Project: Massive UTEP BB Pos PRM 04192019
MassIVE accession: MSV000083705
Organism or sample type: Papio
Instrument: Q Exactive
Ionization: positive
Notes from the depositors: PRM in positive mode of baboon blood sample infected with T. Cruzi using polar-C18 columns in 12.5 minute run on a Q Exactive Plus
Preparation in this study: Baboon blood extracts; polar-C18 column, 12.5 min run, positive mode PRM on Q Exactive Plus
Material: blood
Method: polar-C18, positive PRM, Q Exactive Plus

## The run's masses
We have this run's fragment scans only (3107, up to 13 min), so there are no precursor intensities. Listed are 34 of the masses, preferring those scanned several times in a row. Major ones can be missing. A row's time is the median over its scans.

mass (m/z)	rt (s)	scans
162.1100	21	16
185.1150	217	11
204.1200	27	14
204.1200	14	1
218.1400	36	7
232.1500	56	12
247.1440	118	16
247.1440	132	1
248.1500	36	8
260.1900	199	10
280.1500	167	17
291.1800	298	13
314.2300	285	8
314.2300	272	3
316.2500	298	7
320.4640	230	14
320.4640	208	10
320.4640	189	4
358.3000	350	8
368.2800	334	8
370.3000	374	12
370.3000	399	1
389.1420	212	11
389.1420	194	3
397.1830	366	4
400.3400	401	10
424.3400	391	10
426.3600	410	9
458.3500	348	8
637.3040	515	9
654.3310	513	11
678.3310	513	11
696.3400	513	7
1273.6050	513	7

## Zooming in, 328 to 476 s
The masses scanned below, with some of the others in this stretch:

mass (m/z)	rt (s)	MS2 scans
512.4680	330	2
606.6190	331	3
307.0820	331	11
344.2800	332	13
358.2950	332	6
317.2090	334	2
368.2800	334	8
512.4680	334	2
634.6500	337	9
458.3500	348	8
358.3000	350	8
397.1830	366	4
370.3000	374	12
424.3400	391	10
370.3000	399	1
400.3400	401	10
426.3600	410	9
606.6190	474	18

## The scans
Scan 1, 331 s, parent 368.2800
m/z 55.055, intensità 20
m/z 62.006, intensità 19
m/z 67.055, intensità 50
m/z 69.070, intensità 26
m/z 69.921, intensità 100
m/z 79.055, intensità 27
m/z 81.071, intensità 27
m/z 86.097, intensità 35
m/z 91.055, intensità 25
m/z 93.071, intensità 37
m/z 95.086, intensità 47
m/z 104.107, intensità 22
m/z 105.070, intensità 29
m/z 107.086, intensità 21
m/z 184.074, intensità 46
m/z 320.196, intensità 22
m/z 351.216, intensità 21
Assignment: Fragments with one fitting formula: 95.086 C7H11+, 93.071 C7H9+, 86.097 C5H12N+, 79.055 C6H7+, 67.055 C5H7+. No confident formula. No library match.

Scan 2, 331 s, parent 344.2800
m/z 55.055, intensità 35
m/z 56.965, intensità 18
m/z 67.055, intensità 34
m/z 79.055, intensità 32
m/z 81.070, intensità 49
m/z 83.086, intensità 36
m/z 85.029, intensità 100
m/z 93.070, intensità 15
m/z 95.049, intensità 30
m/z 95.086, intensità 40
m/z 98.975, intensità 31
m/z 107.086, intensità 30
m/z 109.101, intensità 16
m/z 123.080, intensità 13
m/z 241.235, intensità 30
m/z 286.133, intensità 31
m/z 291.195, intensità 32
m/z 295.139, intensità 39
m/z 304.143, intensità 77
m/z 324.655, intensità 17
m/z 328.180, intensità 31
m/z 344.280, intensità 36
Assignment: Fragment formulas: 85.029 C4H5O2+, 81.070 C6H9+. Ion formula probably C19H38NO4+. Confidence 0.84.

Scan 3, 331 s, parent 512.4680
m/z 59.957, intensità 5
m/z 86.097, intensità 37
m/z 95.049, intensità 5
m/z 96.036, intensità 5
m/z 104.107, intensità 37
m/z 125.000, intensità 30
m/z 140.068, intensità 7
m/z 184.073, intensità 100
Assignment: Fragments with one fitting formula: 104.107 C5H14NO+, 86.097 C5H12N+. No confident formula. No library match.

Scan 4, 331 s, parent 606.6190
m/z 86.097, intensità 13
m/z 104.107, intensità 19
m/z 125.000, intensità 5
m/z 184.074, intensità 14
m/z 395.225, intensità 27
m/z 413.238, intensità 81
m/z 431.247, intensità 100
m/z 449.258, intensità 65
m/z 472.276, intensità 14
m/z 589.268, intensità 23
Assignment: Fragments with one fitting formula: 104.107 C5H14NO+, 86.097 C5H12N+. No confident formula. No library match.

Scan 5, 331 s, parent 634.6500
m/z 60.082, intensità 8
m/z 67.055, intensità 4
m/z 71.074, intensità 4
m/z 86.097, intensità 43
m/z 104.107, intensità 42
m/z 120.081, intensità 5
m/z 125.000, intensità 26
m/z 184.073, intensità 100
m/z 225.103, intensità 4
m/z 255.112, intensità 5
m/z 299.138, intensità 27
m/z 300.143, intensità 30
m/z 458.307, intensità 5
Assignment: Fragments with one fitting formula: 104.107 C5H14NO+, 86.097 C5H12N+, 60.082 C3H10N+. No confident formula. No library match.

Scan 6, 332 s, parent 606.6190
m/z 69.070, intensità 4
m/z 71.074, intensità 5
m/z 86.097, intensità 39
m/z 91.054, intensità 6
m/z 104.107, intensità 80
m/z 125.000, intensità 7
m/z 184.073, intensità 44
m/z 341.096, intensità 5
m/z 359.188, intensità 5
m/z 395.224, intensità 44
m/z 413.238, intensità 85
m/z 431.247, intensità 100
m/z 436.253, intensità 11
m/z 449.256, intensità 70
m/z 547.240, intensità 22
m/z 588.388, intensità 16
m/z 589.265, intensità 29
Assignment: Fragments with one fitting formula: 104.107 C5H14NO+, 91.054 C7H7+, 86.097 C5H12N+. No confident formula. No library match.

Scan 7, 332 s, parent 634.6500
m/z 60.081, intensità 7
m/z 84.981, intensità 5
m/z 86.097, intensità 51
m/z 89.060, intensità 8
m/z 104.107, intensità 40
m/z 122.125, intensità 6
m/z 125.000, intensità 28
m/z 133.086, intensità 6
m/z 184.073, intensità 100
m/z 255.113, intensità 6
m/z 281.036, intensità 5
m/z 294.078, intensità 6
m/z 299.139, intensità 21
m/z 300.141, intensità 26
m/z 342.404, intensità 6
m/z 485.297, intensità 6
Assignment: Fragments with one fitting formula: 104.107 C5H14NO+, 89.060 C4H9O2+, 86.097 C5H12N+, 60.081 C3H10N+. No confident formula. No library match.

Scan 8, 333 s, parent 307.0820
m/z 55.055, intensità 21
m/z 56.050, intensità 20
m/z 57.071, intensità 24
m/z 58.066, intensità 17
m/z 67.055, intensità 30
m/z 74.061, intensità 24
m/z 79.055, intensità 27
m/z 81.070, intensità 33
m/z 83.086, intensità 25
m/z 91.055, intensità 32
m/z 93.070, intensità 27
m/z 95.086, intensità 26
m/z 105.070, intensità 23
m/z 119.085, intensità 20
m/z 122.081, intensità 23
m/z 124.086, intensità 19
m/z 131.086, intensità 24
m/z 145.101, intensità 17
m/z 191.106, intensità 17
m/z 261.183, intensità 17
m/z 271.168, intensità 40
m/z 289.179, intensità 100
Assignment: Ion formula probably C15H15O7+. The call may need more than this one scan. Confidence 0.56.

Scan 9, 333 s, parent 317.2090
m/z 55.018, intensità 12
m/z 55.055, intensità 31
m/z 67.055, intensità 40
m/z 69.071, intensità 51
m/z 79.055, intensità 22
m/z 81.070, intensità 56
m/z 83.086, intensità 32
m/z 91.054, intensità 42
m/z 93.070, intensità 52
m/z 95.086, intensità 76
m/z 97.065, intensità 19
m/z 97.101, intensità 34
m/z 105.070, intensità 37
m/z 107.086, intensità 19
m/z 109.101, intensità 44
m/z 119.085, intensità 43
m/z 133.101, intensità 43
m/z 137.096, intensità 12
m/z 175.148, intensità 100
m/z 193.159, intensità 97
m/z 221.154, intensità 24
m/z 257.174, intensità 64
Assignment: Likely formula C20H28O3 ([M+H]+, ion C20H29O3+). A better scan would help confirm this. Confidence 0.74.

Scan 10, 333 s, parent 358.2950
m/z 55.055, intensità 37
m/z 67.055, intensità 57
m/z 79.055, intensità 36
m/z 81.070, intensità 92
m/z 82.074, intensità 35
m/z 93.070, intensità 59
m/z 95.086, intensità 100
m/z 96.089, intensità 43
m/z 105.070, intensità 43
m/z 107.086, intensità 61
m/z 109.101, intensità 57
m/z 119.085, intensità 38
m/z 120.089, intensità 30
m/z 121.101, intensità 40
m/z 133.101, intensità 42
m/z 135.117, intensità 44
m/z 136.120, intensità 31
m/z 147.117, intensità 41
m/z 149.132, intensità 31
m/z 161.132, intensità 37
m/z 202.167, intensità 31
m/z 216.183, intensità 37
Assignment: Ion formula probably C20H40NO4+. A better scan would help confirm this. Confidence 0.75.

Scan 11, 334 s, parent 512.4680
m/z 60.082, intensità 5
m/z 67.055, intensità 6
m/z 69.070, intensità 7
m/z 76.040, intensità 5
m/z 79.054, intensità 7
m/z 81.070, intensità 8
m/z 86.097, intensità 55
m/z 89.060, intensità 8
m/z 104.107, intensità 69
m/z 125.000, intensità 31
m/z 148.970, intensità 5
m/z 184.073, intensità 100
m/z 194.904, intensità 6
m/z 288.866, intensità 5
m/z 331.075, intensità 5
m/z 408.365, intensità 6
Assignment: Fragments with one fitting formula: 104.107 C5H14NO+, 89.060 C4H9O2+, 86.097 C5H12N+, 81.070 C6H9+, 79.054 C6H7+. No confident formula. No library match.

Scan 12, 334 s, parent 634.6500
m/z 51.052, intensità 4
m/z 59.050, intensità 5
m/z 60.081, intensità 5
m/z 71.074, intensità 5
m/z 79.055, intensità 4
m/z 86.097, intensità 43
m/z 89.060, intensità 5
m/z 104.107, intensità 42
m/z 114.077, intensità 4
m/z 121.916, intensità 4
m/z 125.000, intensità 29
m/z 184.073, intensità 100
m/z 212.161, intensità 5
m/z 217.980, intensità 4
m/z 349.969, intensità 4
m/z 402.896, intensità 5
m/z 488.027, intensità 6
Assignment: Fragments with one fitting formula: 104.107 C5H14NO+, 86.097 C5H12N+. No confident formula. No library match.

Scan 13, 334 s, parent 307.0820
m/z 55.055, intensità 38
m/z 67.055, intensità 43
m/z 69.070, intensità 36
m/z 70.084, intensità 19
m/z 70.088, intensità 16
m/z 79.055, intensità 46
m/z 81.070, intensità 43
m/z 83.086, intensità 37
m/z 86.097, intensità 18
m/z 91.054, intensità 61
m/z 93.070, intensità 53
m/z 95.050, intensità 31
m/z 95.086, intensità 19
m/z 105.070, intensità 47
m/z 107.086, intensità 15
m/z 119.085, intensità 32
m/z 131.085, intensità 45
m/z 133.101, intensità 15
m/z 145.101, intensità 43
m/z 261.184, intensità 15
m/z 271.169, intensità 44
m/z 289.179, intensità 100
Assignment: Fragments with one fitting formula: 145.101 C11H13+, 105.070 C8H9+, 93.070 C7H9+, 91.054 C7H7+, 79.055 C6H7+. No confident formula. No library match.

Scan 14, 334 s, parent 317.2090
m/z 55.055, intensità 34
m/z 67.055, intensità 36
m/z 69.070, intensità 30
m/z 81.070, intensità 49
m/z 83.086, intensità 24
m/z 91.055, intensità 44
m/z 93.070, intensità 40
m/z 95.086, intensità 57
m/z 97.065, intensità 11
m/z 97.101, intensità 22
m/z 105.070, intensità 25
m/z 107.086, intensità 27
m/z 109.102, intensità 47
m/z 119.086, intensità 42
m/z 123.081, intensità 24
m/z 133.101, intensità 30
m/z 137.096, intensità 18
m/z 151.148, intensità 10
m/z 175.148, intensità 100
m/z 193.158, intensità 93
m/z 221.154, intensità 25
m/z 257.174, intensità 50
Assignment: Ion formula probably C20H29O3+. A better scan would help confirm this. Confidence 0.74.

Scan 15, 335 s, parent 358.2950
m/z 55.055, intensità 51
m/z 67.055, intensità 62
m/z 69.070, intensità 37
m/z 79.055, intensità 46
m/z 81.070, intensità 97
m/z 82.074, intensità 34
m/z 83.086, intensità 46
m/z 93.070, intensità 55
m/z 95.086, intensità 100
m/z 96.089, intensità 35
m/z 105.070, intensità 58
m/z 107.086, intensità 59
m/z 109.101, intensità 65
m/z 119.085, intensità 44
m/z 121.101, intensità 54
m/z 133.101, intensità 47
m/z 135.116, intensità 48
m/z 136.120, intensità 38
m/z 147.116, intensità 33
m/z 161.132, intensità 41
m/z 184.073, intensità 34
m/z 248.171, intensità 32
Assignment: Candidate ion formulas, none certain: C20H40NO4+ 0.62. Under C20H40NO4+: fragments: 109.101 C8H13+, 107.086 C8H11+, 105.070 C8H9+, 95.086 C7H11+, 81.070 C6H9+, 67.055 C5H7+. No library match.

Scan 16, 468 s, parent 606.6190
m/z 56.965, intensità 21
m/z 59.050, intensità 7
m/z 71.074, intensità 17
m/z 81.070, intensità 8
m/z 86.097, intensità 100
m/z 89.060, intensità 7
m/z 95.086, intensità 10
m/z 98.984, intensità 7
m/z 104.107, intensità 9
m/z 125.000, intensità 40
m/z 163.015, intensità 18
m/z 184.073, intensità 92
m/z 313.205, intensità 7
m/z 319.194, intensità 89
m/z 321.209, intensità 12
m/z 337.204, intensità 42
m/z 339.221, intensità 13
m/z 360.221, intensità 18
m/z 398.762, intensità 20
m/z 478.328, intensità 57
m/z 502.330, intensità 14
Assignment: Fragments with one fitting formula: 104.107 C5H14NO+, 95.086 C7H11+, 89.060 C4H9O2+, 86.097 C5H12N+, 81.070 C6H9+. No confident formula. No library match.

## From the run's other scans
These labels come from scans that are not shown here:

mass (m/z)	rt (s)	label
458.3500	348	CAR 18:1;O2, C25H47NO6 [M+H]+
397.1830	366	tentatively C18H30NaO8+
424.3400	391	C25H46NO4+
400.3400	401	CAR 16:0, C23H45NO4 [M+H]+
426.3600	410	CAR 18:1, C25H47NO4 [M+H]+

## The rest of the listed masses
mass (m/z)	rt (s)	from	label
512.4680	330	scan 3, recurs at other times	no label (perhaps background, or a peak's tail)
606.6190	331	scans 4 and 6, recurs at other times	no label (perhaps background, or a peak's tail)
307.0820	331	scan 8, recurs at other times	tentatively C15H15O7+ (perhaps background, or a peak's tail)
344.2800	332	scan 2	tentatively C19H38NO4+
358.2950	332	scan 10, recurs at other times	tentatively C20H40NO4+ (perhaps background, or a peak's tail)
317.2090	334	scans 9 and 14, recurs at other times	probably C20H28O3 [M+H]+ (perhaps background, or a peak's tail)
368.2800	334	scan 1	no label
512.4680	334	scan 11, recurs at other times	no label (perhaps background, or a peak's tail)
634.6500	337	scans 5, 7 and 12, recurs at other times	no label (perhaps background, or a peak's tail)
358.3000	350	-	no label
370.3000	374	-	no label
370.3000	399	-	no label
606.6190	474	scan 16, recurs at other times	no label (perhaps background, or a peak's tail)